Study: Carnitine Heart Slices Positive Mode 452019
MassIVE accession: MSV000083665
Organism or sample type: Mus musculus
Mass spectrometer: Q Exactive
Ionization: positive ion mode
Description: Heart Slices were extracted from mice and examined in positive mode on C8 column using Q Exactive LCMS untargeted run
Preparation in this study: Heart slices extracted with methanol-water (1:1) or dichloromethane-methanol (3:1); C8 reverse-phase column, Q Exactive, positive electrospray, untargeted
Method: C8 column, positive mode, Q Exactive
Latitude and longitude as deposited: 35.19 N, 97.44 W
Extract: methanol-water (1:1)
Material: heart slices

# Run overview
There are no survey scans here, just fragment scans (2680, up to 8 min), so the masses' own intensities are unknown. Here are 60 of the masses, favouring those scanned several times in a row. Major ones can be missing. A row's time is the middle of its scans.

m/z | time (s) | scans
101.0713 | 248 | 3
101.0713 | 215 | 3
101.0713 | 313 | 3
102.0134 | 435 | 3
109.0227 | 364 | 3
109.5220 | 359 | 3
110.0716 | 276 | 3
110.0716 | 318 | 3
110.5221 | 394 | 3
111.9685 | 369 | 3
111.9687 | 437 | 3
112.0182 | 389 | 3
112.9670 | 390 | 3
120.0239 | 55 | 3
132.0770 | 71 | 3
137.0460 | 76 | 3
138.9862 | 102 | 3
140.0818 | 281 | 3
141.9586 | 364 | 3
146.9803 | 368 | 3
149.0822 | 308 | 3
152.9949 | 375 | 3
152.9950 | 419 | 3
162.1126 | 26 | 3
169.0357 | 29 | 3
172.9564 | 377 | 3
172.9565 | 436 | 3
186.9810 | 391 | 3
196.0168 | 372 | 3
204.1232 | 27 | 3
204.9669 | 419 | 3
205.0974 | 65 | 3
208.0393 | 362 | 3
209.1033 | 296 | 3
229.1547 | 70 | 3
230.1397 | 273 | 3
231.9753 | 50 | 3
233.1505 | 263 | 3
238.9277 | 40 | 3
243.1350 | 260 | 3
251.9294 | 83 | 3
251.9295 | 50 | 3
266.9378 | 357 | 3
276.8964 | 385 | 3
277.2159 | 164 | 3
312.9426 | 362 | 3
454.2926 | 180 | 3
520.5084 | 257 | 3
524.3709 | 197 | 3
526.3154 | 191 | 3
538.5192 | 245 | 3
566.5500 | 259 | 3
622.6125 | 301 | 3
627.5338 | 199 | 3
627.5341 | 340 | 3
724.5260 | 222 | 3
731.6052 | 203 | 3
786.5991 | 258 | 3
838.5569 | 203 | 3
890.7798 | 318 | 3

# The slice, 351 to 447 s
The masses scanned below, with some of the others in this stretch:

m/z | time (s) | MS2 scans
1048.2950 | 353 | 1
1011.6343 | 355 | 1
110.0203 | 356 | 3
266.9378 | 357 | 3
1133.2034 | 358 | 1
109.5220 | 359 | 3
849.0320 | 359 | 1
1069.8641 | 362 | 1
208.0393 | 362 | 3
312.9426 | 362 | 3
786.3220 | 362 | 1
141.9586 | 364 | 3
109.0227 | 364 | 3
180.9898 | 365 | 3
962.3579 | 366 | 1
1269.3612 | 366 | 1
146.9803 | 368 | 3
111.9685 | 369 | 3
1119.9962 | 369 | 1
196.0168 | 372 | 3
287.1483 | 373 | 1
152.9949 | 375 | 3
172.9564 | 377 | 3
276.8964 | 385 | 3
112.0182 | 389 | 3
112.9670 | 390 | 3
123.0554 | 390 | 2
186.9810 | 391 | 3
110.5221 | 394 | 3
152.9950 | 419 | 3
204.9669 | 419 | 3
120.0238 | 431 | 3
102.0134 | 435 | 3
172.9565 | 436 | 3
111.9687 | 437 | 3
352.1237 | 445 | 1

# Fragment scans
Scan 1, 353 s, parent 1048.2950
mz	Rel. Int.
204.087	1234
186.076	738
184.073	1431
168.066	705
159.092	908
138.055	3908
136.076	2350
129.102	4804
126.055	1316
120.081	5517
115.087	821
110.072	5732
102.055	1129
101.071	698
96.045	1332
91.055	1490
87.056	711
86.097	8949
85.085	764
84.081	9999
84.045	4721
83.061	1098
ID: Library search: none. No formula scored well. By mass alone: 159.092 C10H11N2+, 126.055 C6H8NO2+, 120.081 C8H10N+, 115.087 C5H11N2O+, 110.072 C5H8N3+, 102.055 C4H8NO2+, 101.071 C4H9N2O+, 96.045 C5H6NO+, 91.055 C7H7+, 87.056 C3H7N2O+, 86.097 C5H12N+, 84.081 C5H10N+, 84.045 C4H6NO+, 83.061 C4H7N2+. Often a marker: 120.081 (phenylalanine immonium), 110.072 (histidine immonium), 84.081 (lysine or pipecolate immonium); isomers are possible.

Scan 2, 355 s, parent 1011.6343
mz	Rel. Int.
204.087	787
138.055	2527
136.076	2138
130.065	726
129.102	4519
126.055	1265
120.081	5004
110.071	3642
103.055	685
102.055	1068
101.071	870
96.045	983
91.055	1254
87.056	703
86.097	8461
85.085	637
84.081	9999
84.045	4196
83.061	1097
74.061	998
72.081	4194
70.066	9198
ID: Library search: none. No formula scored well. By mass alone: 130.065 C9H8N+, 126.055 C6H8NO2+, 120.081 C8H10N+, 110.071 C5H8N3+, 103.055 C8H7+, 102.055 C4H8NO2+, 101.071 C4H9N2O+, 96.045 C5H6NO+, 91.055 C7H7+, 87.056 C3H7N2O+, 86.097 C5H12N+, 84.081 C5H10N+, 84.045 C4H6NO+, 83.061 C4H7N2+, 74.061 C3H8NO+, 72.081 C4H10N+, 70.066 C4H8N+. Often a marker: 120.081 (phenylalanine immonium), 110.071 (histidine immonium), 86.097 (leucine or isoleucine immonium); isomers are possible.

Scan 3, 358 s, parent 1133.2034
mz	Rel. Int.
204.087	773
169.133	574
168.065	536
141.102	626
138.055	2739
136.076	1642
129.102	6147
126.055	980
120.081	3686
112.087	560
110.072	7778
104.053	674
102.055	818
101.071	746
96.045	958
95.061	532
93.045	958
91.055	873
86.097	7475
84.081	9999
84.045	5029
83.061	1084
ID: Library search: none. No formula scored well. By mass alone: 136.076 C8H10NO+, 126.055 C6H8NO2+, 120.081 C8H10N+, 112.087 C5H10N3+, 110.072 C5H8N3+, 102.055 C4H8NO2+, 101.071 C4H9N2O+, 96.045 C5H6NO+, 95.061 C5H7N2+, 93.045 C5H5N2+, 91.055 C7H7+, 86.097 C5H12N+, 84.081 C5H10N+, 84.045 C4H6NO+, 83.061 C4H7N2+. Often a marker: 136.076 (tyrosine immonium), 120.081 (phenylalanine immonium), 110.072 (histidine immonium); isomers are possible.

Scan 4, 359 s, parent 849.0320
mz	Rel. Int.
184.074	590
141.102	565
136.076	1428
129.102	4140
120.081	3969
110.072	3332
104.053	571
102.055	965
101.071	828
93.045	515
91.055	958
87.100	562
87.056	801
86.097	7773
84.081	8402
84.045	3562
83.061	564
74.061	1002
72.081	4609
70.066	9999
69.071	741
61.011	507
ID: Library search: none. No formula scored well. By mass alone: 141.102 C7H13N2O+, 120.081 C8H10N+, 110.072 C5H8N3+, 102.055 C4H8NO2+, 101.071 C4H9N2O+, 93.045 C5H5N2+, 91.055 C7H7+, 87.056 C3H7N2O+, 86.097 C5H12N+, 84.081 C5H10N+, 84.045 C4H6NO+, 83.061 C4H7N2+, 74.061 C3H8NO+, 72.081 C4H10N+, 70.066 C4H8N+, 69.071 C5H9+. Often a marker: 120.081 (phenylalanine immonium), 110.072 (histidine immonium), 84.081 (lysine or pipecolate immonium); isomers are possible.

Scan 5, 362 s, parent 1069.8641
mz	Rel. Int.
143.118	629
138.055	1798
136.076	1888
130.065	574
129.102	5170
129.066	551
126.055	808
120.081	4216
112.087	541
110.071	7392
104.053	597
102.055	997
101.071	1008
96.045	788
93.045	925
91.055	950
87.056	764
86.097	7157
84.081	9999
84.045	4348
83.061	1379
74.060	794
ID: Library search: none. No formula scored well. By mass alone: 136.076 C8H10NO+, 130.065 C9H8N+, 129.066 C5H9N2O2+, 120.081 C8H10N+, 112.087 C5H10N3+, 110.071 C5H8N3+, 102.055 C4H8NO2+, 101.071 C4H9N2O+, 96.045 C5H6NO+, 93.045 C5H5N2+, 91.055 C7H7+, 87.056 C3H7N2O+, 86.097 C5H12N+, 84.081 C5H10N+, 84.045 C4H6NO+, 83.061 C4H7N2+, 74.060 C3H8NO+. Often a marker: 136.076 (tyrosine immonium), 120.081 (phenylalanine immonium), 110.071 (histidine immonium); isomers are possible.

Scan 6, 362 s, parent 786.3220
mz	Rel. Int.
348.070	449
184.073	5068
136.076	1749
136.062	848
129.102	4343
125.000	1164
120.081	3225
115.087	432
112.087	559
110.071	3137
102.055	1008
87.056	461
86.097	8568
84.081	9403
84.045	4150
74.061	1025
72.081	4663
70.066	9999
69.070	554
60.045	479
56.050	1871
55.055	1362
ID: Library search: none. No formula scored well. By mass alone: 120.081 C8H10N+, 112.087 C5H10N3+, 110.071 C5H8N3+, 102.055 C4H8NO2+, 86.097 C5H12N+, 84.081 C5H10N+, 84.045 C4H6NO+, 74.061 C3H8NO+, 72.081 C4H10N+, 70.066 C4H8N+, 69.070 C5H9+, 56.050 C3H6N+, 55.055 C4H7+. Often a marker: 120.081 (phenylalanine immonium), 110.071 (histidine immonium), 84.081 (lysine or pipecolate immonium); isomers are possible.

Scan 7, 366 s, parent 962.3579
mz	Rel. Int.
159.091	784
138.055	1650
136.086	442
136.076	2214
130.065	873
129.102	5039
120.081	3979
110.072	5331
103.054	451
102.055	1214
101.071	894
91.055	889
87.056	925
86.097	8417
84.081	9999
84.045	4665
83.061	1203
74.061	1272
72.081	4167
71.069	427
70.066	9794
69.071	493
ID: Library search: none. No formula scored well. By mass alone: 138.055 C7H8NO2+, 130.065 C9H8N+, 120.081 C8H10N+, 110.072 C5H8N3+, 102.055 C4H8NO2+, 101.071 C4H9N2O+, 91.055 C7H7+, 87.056 C3H7N2O+, 86.097 C5H12N+, 84.081 C5H10N+, 84.045 C4H6NO+, 83.061 C4H7N2+, 74.061 C3H8NO+, 72.081 C4H10N+, 70.066 C4H8N+. Often a marker: 120.081 (phenylalanine immonium), 110.072 (histidine immonium), 86.097 (leucine or isoleucine immonium); isomers are possible.

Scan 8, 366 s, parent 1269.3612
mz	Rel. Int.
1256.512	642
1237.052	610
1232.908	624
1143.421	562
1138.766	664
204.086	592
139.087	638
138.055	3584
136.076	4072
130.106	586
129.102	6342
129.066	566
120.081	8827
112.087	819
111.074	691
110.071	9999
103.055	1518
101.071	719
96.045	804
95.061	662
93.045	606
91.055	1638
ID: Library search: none. No formula scored well. By mass alone: 139.087 C7H11N2O+, 129.066 C5H9N2O2+, 120.081 C8H10N+, 112.087 C5H10N3+, 110.071 C5H8N3+, 103.055 C8H7+, 101.071 C4H9N2O+, 96.045 C5H6NO+, 95.061 C5H7N2+, 93.045 C5H5N2+, 91.055 C7H7+. Often a marker: 120.081 (phenylalanine immonium), 110.071 (histidine immonium), 91.055 (benzyl or tropylium); isomers are possible.

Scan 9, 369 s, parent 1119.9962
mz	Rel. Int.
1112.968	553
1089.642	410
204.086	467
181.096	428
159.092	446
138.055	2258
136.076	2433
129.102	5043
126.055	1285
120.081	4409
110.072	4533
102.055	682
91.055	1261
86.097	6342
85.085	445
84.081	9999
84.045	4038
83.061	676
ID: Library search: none. No formula scored well. By mass alone: 129.102 C6H13N2O+, 126.055 C6H8NO2+, 120.081 C8H10N+, 110.072 C5H8N3+, 102.055 C4H8NO2+, 91.055 C7H7+, 86.097 C5H12N+, 84.081 C5H10N+, 84.045 C4H6NO+, 83.061 C4H7N2+. Often a marker: 120.081 (phenylalanine immonium), 110.072 (histidine immonium), 86.097 (leucine or isoleucine immonium); isomers are possible.

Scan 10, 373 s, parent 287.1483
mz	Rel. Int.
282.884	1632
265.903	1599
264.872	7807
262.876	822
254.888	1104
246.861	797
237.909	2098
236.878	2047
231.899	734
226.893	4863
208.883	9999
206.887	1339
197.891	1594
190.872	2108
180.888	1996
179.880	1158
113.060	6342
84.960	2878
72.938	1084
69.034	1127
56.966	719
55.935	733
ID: Ion C14H23O6+, likely [M+H]+ of C14H22O6; structure open. Much of the strong signal is not assigned to this ion.

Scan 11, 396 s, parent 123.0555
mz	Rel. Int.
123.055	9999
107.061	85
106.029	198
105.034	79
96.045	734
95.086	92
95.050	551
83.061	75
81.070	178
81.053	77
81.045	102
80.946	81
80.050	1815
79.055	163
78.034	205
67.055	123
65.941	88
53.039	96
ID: Level 3: C6H6N2O | [M+H]+ | Nicotinamide or isomer | NC(=O)c1cccnc1 Could also be Isonicotinamide (NC(=O)c1ccncc1). (Organoheterocyclic compounds / Pyridines and derivatives).
Peak formulas, by exact mass:
- 123.055: C6H7N2O+ (precursor)
- 106.029: C6H4NO+
- 96.045: C5H6NO+
- 80.050: C5H6N+
- 78.034: C5H4N+
- 53.039: C4H5+

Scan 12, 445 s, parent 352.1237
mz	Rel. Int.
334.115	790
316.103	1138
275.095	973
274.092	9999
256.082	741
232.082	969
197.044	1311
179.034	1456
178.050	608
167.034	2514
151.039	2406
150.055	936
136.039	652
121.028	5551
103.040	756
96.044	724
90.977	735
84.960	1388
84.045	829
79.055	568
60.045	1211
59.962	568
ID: Ion C13H22NO10+, likely [M+H]+ of C13H21NO10; structure open. (p = 0.97). Likely class: Organooxygen compounds.
Peak formulas, by exact mass:
- 334.115: C13H20NO9+
- 316.103: C13H18NO8+
- 274.092: C11H16NO7+
- 256.082: C11H14NO6+
- 232.082: C9H14NO6+
- 179.034: C9H7O4+
- 178.050: C9H8NO3+
- 167.034: C8H7O4+
- 151.039: C8H7O3+
- 150.055: C8H8NO2+
- 136.039: C7H6NO2+
- 121.028: C7H5O2+
- 103.040: C4H7O3+
- 96.044: C5H6NO+
- 84.045: C4H6NO+
- 79.055: C6H7+
- 60.045: C2H6NO+
Candidates for C13H21NO10 [M+H]+, with the chance of each:
- N-Acetyl-9-O-acetylneuraminic acid, CC(=O)NC1C(O)CC(O)(C(=O)O)OC1C(O)C(O)COC(C)=O (0.10)
- CC(=O)NC1C(OC(C)=O)CC(O)(C(=O)O)OC1C(O)C(O)CO (0.05)
- 7-O-Acetyl-N-acetylneuraminic acid, CC(=O)NC1C(O)CC(O)(C(=O)O)OC1C(OC(C)=O)C(O)CO (0.05)
- CC(=O)N(C(C)=O)C1C(O)CC(O)(C(=O)O)OC1C(O)C(O)CO (0.03)
- none of these (0.77)

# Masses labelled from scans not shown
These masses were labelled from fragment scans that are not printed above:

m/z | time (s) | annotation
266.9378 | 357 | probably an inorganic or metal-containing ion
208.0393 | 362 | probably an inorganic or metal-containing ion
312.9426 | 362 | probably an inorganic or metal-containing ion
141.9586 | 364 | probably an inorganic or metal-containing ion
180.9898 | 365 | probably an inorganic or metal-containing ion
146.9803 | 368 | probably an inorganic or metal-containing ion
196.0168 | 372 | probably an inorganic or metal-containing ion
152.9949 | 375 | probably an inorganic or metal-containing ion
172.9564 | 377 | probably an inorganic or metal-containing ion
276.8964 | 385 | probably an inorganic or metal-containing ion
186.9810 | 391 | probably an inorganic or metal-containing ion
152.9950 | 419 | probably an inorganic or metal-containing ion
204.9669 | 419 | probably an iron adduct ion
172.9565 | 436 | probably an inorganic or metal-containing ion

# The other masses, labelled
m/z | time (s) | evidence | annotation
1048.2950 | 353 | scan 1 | unknown
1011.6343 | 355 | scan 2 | unknown
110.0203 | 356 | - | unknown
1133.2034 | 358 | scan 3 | unknown
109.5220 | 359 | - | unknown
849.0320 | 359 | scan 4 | unknown
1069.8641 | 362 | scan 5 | unknown
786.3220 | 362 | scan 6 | unknown
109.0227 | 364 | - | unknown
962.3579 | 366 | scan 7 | unknown
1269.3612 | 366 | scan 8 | unknown
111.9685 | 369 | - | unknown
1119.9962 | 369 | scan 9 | unknown
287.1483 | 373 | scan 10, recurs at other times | probably C14H22O6 [M+H]+ (the spectrum may be mixed) (perhaps background, or a peak's tail)
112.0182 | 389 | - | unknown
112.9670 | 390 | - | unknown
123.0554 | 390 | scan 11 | tentatively Nicotinamide or an isomer, C6H6N2O [M+H]+
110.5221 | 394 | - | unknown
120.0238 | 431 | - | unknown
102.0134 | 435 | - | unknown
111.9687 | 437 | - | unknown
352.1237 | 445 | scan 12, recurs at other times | probably C13H21NO10 [M+H]+ (perhaps background, or a peak's tail)